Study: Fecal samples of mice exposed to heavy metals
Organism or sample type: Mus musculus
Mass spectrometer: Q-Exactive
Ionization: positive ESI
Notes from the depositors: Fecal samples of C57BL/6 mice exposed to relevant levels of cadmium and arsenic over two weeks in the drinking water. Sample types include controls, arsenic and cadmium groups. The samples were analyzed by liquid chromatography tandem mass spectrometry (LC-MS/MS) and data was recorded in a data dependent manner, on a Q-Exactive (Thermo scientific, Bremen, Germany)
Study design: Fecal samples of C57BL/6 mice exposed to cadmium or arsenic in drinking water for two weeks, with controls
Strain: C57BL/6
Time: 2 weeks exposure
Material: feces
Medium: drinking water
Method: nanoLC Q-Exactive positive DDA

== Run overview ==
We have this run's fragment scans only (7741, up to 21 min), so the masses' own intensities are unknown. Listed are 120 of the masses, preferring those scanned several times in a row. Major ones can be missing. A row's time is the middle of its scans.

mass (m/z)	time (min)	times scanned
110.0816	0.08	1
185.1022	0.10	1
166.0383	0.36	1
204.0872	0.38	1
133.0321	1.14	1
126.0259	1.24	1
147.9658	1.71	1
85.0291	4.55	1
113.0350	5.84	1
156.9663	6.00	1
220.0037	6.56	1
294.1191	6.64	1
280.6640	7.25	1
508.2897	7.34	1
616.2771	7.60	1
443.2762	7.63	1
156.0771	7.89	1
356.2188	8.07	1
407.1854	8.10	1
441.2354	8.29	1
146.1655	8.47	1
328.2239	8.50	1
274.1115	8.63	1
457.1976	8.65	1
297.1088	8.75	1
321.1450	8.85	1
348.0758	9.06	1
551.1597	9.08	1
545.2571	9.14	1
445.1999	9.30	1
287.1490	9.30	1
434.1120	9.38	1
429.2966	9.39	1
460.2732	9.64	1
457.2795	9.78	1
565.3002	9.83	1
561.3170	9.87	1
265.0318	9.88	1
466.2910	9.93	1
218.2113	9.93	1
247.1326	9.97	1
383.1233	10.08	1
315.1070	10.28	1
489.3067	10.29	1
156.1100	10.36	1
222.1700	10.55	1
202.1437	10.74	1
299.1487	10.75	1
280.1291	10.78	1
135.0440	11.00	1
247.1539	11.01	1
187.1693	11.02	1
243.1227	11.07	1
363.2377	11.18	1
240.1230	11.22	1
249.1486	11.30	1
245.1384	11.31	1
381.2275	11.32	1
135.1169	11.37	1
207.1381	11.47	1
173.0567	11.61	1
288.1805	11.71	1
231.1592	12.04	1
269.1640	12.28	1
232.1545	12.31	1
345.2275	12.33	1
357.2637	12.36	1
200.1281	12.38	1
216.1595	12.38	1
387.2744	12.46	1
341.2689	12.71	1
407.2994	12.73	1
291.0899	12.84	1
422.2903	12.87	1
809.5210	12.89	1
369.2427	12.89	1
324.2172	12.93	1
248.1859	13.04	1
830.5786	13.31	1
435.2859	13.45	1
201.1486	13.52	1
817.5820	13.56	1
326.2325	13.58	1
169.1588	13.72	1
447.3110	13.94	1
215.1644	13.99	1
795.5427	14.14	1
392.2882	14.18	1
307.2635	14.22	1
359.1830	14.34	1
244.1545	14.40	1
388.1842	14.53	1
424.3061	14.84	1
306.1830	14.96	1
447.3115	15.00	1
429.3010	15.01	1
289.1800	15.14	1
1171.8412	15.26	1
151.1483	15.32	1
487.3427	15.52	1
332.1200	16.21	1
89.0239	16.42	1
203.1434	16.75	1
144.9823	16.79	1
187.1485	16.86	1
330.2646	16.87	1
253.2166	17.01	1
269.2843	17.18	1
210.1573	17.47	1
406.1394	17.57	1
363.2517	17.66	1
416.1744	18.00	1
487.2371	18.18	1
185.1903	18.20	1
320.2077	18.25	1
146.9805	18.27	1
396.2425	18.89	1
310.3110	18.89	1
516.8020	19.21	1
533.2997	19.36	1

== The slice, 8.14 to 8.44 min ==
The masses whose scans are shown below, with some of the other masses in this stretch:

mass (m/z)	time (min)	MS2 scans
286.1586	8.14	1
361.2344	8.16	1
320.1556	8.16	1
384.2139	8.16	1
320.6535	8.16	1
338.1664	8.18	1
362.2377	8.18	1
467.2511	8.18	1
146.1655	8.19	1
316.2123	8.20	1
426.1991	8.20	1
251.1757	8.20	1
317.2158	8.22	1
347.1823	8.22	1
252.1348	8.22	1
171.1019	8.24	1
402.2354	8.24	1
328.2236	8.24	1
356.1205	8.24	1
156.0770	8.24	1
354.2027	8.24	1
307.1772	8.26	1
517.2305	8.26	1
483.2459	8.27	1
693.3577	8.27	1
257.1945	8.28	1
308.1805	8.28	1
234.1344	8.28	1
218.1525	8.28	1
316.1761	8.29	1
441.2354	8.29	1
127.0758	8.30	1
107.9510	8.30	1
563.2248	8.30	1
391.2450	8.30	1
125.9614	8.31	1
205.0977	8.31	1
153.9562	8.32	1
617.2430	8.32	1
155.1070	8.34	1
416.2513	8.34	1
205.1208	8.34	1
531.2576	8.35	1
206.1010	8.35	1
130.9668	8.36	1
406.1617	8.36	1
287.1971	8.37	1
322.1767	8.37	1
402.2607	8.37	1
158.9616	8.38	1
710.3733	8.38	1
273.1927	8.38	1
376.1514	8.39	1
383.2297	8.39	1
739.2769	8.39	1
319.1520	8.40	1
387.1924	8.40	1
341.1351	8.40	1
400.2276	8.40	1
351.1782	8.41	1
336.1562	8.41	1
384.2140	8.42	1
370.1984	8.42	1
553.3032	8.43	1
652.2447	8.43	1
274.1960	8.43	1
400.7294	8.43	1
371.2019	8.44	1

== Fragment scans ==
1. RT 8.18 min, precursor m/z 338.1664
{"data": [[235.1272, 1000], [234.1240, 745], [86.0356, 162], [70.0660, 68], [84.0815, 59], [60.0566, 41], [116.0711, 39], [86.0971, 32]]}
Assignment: Low-mass fragments fit 84.0815 C5H10N+, 70.0660 C4H8N+.

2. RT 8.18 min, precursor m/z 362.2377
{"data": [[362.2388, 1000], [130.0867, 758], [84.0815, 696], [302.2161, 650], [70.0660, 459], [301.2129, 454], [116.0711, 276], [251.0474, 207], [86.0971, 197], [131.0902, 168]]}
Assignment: Ion formula probably C17H33N2O6+. What was isolated is the M+1 isotope of that ion.

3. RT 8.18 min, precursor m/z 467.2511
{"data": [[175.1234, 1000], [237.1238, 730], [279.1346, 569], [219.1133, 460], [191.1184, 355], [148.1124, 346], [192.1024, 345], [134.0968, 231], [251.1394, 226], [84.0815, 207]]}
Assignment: Ion formula probably C22H35N4O7+.
Peaks:
84.0815 = C5H10N+
134.0968 = C9H12N+
148.1124 = C10H14N+
175.1234 = C11H15N2+
191.1184 = C11H15N2O+
192.1024 = C11H14NO2+
219.1133 = C12H15N2O2+
237.1238 = C12H17N2O3+
251.1394 = C13H19N2O3+
279.1346 = C14H19N2O4+

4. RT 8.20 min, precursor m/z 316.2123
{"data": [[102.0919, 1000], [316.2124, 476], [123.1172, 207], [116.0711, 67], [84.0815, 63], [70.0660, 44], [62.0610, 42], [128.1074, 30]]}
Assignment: Likely formula C16H29NO5 ([M+H]+, ion C16H30NO5+).
Peaks:
62.0610 = C2H8NO+
70.0660 = C4H8N+
84.0815 = C5H10N+
102.0919 = C5H12NO+
116.0711 = C5H10NO2+
123.1172 = C9H15+
316.2124 = precursor
Possible structures for C16H29NO5 [M+H]+ (probability):
COC(=O)CCC(=O)OCCN1C(C)(C)CC(O)CC1(C)C, p=10%
CC1(C)CC(OC(=O)CCCC(=O)O)CC(C)(C)N1CCO (in silico), p=4%
COC(=O)CCC(=O)OC1CC(C)(C)N(CCO)C(C)(C)C1 (in silico), p=4%
none of these, p=82%

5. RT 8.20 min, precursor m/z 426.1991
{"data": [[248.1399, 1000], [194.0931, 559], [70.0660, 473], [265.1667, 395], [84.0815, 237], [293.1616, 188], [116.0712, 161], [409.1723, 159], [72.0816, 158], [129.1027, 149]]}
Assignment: Precursor loses NH3 to 409.1723. Low-mass fragments fit 116.0712 C5H10NO2+, 84.0815 C5H10N+, 72.0816 C4H10N+, 70.0660 C4H8N+. Commonly read as 84.0815 (lysine or pipecolate immonium), 70.0660 (proline immonium), though other structures fit.

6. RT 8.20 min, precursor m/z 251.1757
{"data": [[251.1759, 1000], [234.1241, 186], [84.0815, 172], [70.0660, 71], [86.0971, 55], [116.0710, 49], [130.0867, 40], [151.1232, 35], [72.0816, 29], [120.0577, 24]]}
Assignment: Ion formula probably C14H23N2O2+.
Peaks:
70.0660 = C4H8N+
72.0816 = C4H10N+
84.0815 = C5H10N+
86.0971 = C5H12N+
116.0710 = C5H10NO2+
120.0577 = C8H8O+•
130.0867 = C6H12NO2+
151.1232 = C9H15N2+
251.1759 = precursor

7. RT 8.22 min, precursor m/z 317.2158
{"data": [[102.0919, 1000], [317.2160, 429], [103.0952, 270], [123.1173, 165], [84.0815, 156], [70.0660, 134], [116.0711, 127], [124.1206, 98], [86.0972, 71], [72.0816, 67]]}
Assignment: Likely formula C16H29NO5 ([M+H]+, ion C16H30NO5+). What was isolated is the M+1 isotope of that ion.

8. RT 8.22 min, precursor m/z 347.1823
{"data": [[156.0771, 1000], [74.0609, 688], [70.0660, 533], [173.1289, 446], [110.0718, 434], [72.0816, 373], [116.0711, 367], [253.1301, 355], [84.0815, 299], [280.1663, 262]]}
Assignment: Low-mass fragments fit 156.0771 C6H10N3O2+, 116.0711 C5H10NO2+, 84.0815 C5H10N+, 74.0609 C3H8NO+, 72.0816 C4H10N+, 70.0660 C4H8N+. Commonly read as 84.0815 (lysine or pipecolate immonium), 70.0660 (proline immonium), though other structures fit.

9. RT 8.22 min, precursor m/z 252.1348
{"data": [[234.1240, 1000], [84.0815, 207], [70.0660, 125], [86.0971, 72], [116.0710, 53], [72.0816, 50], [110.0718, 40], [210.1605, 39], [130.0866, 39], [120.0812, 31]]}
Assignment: The ion is C12H18N3O3+.
Peaks:
70.0660 = C4H8N+
72.0816 = C4H10N+
84.0815 = C5H10N+
86.0971 = C5H12N+
110.0718 = C5H8N3+
116.0710 = C5H10NO2+
234.1240 = C12H16N3O2+ loss of H2O

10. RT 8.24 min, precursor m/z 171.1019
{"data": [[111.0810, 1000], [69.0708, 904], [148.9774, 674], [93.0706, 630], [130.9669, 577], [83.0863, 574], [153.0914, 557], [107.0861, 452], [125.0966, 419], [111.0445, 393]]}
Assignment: Precursor loses H2O to 153.0914, CH2O2 to 125.0966, C2H4O2 to 111.0810, CH2O2 + H2O to 107.0861. Low-mass fragments fit 107.0861 C8H11+, 93.0706 C7H9+, 83.0863 C6H11+, 69.0708 C5H9+.

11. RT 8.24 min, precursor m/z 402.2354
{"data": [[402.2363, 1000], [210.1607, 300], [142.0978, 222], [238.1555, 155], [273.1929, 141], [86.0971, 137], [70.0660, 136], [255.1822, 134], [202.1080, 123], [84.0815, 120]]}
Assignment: Likely formula C17H31N5O6 ([M+H]+, ion C17H32N5O6+).
Peaks:
70.0660 = C4H8N+
84.0815 = C5H10N+
86.0971 = C5H12N+
142.0978 = C6H12N3O+
202.1080 = C9H16NO4+
210.1607 = C11H20N3O+
238.1555 = C12H20N3O2+
255.1822 = C12H23N4O2+
273.1929 = C12H25N4O3+
402.2363 = precursor

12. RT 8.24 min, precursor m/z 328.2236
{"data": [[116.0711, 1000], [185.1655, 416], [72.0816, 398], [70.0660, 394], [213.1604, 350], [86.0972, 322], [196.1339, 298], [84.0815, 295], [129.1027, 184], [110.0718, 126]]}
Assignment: Likely formula C16H29N3O4 ([M+H]+, ion C16H30N3O4+).
Peaks:
70.0660 = C4H8N+
72.0816 = C4H10N+
84.0815 = C5H10N+
86.0972 = C5H12N+
110.0718 = C5H8N3+
116.0711 = C5H10NO2+
129.1027 = C6H13N2O+
185.1655 = C10H21N2O+
196.1339 = C11H18NO2+
213.1604 = C11H21N2O2+

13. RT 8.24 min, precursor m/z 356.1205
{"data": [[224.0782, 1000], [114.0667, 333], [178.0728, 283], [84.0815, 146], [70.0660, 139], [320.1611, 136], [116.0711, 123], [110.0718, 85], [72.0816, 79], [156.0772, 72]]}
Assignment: Likely formula C13H17N5O7 ([M+H]+, ion C13H18N5O7+).
Peaks:
70.0660 = C4H8N+
72.0816 = C4H10N+
84.0815 = C5H10N+
110.0718 = C5H8N3+
114.0667 = C4H8N3O+
116.0711 = C5H10NO2+
156.0772 = C6H10N3O2+
224.0782 = C8H10N5O3+
Possible structures for C13H17N5O7 [M+H]+ (probability):
CC(Nc1nc(O)c2ncn(C3OC(CO)C(O)C3O)c2n1)C(=O)O, p=39%
CC(C(=O)O)C12N=CN(C3OC(CO)C(O)C3O)C1=NC(=N)NC2=O, p=4%
none of these, p=57%

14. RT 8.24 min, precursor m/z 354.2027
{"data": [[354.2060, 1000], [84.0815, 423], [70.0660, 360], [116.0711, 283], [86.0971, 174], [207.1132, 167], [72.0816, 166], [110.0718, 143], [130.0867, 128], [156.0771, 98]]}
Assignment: The ion is C17H28N3O5+.
Peaks:
70.0660 = C4H8N+
72.0816 = C4H10N+
84.0815 = C5H10N+
86.0971 = C5H12N+
110.0718 = C5H8N3+
116.0711 = C5H10NO2+
130.0867 = C6H12NO2+
156.0771 = C6H10N3O2+
207.1132 = C11H15N2O2+
354.2060 = precursor

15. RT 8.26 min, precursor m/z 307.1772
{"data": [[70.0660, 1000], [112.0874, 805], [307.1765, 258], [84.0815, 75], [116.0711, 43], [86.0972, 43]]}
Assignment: Formula candidates: C15H23N4O3+, score 0.75. The first would be C15H22N4O3 as [M+H]+. If C15H23N4O3+: assigned ions: 116.0711 C5H10NO2+, 112.0874 C5H10N3+, 86.0972 C5H12N+, 84.0815 C5H10N+, 70.0660 C4H8N+.

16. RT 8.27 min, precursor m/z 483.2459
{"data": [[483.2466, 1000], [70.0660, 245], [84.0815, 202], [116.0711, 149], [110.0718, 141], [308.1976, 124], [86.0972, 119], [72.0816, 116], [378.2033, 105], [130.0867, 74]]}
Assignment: Low-mass fragments fit 116.0711 C5H10NO2+, 86.0972 C5H12N+, 84.0815 C5H10N+, 72.0816 C4H10N+, 70.0660 C4H8N+. Commonly read as 84.0815 (lysine or pipecolate immonium), 70.0660 (proline immonium), though other structures fit. Formula candidates: C22H35N4O8+, score 0.24.

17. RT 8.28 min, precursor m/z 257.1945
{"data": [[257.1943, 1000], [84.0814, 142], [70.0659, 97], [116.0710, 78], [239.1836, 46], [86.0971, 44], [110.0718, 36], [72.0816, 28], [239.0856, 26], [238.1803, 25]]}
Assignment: Precursor loses H2O to 239.1836. Low-mass fragments fit 86.0971 C5H12N+, 72.0816 C4H10N+. Commonly read as 86.0971 (leucine or isoleucine immonium), though other structures fit.

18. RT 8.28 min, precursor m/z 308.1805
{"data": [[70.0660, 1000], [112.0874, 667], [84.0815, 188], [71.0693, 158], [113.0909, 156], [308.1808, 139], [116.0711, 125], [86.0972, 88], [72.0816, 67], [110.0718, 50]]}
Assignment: Low-mass fragments fit 116.0711 C5H10NO2+, 86.0972 C5H12N+, 84.0815 C5H10N+, 72.0816 C4H10N+, 70.0660 C4H8N+. Commonly read as 84.0815 (lysine or pipecolate immonium), 70.0660 (proline immonium), though other structures fit.

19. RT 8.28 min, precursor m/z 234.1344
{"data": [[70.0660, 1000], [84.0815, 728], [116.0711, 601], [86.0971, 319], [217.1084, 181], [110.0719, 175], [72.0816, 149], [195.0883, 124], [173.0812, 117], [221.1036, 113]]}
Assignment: Ion formula probably C10H20NO5+.
Peaks:
70.0660 = C4H8N+
72.0816 = C4H10N+
84.0815 = C5H10N+
86.0971 = C5H12N+
116.0711 = C5H10NO2+
173.0812 = C8H13O4+ loss of C2H7NO
217.1084 = C10H17O5+ loss of NH3

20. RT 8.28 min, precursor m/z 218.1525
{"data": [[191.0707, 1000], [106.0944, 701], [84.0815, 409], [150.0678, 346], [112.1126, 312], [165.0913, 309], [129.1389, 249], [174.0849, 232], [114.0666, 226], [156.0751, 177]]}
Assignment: Low-mass fragments fit 112.1126 C7H14N+, 84.0815 C5H10N+. Commonly read as 84.0815 (lysine or pipecolate immonium), though other structures fit.

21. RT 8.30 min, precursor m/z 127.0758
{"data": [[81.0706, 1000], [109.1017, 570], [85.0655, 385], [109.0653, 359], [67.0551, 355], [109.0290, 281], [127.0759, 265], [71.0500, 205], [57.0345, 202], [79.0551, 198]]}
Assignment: Likely formula C7H10O2 ([M+H]+, ion C7H11O2+).
Peaks:
57.0345 = C3H5O+ loss of C4H6O
67.0551 = C5H7+ loss of C2H4O2
71.0500 = C4H7O+ loss of C3H4O
79.0551 = C6H7+ loss of CH4O2
81.0706 = C6H9+ loss of CH2O2
85.0655 = C5H9O+ loss of C2H2O
109.0653 = C7H9O+ loss of H2O
127.0759 = precursor

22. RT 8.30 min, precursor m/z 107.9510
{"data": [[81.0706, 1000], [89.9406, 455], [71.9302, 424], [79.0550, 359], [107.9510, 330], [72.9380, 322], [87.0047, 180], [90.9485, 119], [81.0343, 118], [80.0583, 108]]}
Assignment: Probably not a sample metabolite as such: iron adduct ion, FeH4O3+.

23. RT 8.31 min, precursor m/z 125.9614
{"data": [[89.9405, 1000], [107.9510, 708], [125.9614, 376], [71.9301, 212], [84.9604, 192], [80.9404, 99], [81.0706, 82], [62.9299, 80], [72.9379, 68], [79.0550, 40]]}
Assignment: Reads as inorganic or metal-containing ion.

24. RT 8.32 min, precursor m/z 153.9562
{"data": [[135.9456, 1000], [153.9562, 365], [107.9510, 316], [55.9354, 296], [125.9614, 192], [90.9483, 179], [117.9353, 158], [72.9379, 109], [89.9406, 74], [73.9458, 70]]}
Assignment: Reads as inorganic or metal-containing ion.

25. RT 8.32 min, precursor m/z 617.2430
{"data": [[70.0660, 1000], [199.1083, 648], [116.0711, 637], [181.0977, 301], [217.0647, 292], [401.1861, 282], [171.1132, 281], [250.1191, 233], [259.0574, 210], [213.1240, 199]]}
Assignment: Low-mass fragments fit 116.0711 C5H10NO2+, 70.0660 C4H8N+. Commonly read as 70.0660 (proline immonium), though other structures fit.

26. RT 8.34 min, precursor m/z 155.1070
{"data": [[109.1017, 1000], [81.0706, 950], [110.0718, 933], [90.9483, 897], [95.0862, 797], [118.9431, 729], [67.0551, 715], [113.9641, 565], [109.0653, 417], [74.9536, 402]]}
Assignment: Likely formula C9H14O2 ([M+H]+, ion C9H15O2+).
Peaks:
67.0551 = C5H7+ loss of C4H8O2
81.0706 = C6H9+ loss of C3H6O2
95.0862 = C7H11+ loss of C2H4O2
109.0653 = C7H9O+ loss of C2H6O
109.1017 = C8H13+ loss of CH2O2

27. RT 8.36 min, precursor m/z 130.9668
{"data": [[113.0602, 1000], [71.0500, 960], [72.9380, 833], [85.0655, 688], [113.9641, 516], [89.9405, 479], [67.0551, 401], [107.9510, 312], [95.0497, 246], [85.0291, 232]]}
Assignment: Unassigned.

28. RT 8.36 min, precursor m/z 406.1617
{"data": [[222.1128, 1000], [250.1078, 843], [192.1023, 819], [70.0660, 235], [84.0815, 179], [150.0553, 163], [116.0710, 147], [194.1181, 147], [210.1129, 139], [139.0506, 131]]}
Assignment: Formula candidates: C19H24N3O7+, score 0.89. The first would be C19H23N3O7 as [M+H]+. If C19H24N3O7+: assigned ions: 250.1078 C13H16NO4+, 222.1128 C12H16NO3+, 210.1129 C11H16NO3+, 194.1181 C11H16NO2+, 192.1023 C11H14NO2+, 150.0553 C8H8NO2+, 139.0506 C6H7N2O2+, 116.0710 C5H10NO2+, 84.0815 C5H10N+, 70.0660 C4H8N+.

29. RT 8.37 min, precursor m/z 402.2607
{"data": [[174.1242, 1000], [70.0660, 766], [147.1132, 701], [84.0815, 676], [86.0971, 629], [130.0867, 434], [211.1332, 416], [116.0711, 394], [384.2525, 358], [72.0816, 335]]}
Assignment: Likely formula C19H35N3O6 ([M+H]+, ion C19H36N3O6+).
Peaks:
70.0660 = C4H8N+
72.0816 = C4H10N+
84.0815 = C5H10N+
86.0971 = C5H12N+
116.0711 = C5H10NO2+
130.0867 = C6H12NO2+
147.1132 = C6H15N2O2+
174.1242 = C7H16N3O2+
211.1332 = C12H19O3+
384.2525 = C19H34N3O5+ loss of H2O

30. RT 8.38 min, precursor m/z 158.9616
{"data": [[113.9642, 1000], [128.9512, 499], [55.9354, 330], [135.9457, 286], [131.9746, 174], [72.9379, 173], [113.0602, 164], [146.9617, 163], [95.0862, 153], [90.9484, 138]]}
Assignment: Reads as salt cluster ion.

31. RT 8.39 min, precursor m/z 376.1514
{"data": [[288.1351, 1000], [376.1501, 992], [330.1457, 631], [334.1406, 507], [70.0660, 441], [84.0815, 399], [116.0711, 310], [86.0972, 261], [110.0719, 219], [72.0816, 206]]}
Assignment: Likely formula C18H21N3O6 ([M+H]+, ion C18H22N3O6+). Likely class: Carboxylic acids and derivatives.
Peaks:
70.0660 = C4H8N+
72.0816 = C4H10N+
84.0815 = C5H10N+
86.0972 = C5H12N+
110.0719 = C5H8N3+
116.0711 = C5H10NO2+
288.1351 = C15H18N3O3+ loss of C3H4O3
330.1457 = C17H20N3O4+ loss of CH2O2
334.1406 = C16H20N3O5+ loss of C2H2O
376.1501 = precursor

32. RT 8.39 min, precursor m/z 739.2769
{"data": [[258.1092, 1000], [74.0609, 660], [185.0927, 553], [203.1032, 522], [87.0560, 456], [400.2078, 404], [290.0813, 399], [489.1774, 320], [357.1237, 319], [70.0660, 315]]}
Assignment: Likely formula C27H46N8O12S2 ([M+H]+, ion C27H47N8O12S2+).
Peaks:
70.0660 = C4H8N+
74.0609 = C3H8NO+
87.0560 = C3H7N2O+
203.1032 = C8H15N2O4+

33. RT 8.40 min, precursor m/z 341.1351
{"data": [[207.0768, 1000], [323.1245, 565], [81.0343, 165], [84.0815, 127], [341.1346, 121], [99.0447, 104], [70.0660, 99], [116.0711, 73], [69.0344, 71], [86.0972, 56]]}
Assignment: Ion formula probably C15H21N2O7+.
Peaks:
69.0344 = C4H5O+
70.0660 = C4H8N+
81.0343 = C5H5O+
84.0815 = C5H10N+
86.0972 = C5H12N+
99.0447 = C5H7O2+
116.0711 = C5H10NO2+
207.0768 = C10H11N2O3+
323.1245 = C15H19N2O6+ loss of H2O
341.1346 = precursor
Possible structures for C15H20N2O7 [M+H]+ (probability):
Cc1cc2[nH]c(=O)c(=O)n(CC(O)C(O)C(O)CO)c2cc1CO (in silico), p=12%
none of these, p=88%

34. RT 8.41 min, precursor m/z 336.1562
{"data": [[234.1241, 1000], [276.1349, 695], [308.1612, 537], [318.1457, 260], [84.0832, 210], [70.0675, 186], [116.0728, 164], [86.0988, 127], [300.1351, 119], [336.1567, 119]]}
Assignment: Likely formula C16H21N3O5 ([M+H]+, ion C16H22N3O5+).
Peaks:
234.1241 = C12H16N3O2+
276.1349 = C14H18N3O3+ loss of C2H4O2
300.1351 = C16H18N3O3+ loss of 2 H2O
308.1612 = C15H22N3O4+ loss of CO
318.1457 = C16H20N3O4+ loss of H2O
336.1567 = precursor

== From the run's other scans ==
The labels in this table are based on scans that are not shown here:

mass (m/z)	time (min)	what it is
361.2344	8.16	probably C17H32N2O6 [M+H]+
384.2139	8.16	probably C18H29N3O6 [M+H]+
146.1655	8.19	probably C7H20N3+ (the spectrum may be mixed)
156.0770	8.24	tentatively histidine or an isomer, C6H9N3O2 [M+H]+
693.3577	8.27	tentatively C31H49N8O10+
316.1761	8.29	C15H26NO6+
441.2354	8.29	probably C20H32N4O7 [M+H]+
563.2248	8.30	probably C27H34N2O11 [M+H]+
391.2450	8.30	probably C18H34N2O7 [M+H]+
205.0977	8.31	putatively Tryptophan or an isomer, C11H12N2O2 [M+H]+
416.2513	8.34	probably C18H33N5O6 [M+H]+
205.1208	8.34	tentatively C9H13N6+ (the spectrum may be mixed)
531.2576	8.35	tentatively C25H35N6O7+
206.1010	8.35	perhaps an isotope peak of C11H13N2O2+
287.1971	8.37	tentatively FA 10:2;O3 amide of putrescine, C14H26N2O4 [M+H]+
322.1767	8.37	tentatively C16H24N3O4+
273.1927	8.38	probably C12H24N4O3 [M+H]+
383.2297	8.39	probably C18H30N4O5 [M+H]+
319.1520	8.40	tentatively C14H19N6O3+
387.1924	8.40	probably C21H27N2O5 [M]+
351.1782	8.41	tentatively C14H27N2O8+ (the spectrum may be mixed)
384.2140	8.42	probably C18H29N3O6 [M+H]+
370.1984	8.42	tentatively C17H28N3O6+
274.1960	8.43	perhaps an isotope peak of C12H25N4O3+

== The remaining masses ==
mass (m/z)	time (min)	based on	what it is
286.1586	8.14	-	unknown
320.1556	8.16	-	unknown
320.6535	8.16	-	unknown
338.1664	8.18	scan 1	unknown
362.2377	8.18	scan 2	perhaps an isotope peak of C17H33N2O6+
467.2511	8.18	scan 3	tentatively C22H35N4O7+
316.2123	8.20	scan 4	probably C16H29NO5 [M+H]+
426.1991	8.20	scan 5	unknown
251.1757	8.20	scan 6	tentatively C14H23N2O2+
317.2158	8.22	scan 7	perhaps an isotope peak of C16H30NO5+
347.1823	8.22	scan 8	unknown
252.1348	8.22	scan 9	C12H18N3O3+
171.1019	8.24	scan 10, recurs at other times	unknown (perhaps background, or a peak's tail)
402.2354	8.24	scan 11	probably C17H31N5O6 [M+H]+
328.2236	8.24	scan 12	probably C16H29N3O4 [M+H]+
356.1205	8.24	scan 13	probably C13H17N5O7 [M+H]+
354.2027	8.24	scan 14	C17H28N3O5+
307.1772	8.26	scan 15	unknown
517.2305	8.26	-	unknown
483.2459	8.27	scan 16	unknown
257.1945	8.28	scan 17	unknown
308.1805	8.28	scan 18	unknown
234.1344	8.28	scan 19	tentatively C10H20NO5+
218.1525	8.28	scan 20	unknown
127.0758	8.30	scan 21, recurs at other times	probably C7H10O2 [M+H]+ (perhaps background, or a peak's tail)
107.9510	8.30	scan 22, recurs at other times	probably an iron adduct ion (perhaps background, or a peak's tail)
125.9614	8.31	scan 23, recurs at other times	probably an inorganic or metal-containing ion (perhaps background, or a peak's tail)
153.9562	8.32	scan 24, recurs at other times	probably an inorganic or metal-containing ion (perhaps background, or a peak's tail)
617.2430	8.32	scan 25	unknown
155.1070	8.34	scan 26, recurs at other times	probably C9H14O2 [M+H]+ (perhaps background, or a peak's tail)
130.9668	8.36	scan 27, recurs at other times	unknown (perhaps background, or a peak's tail)
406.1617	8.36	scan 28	unknown
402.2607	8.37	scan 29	probably C19H35N3O6 [M+H]+
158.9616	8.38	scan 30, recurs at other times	probably a salt cluster ion (perhaps background, or a peak's tail)
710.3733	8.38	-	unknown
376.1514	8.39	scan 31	probably C18H21N3O6 [M+H]+
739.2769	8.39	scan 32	probably C27H46N8O12S2 [M+H]+
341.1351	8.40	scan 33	tentatively C15H21N2O7+
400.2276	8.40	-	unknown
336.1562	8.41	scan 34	probably C16H21N3O5 [M+H]+
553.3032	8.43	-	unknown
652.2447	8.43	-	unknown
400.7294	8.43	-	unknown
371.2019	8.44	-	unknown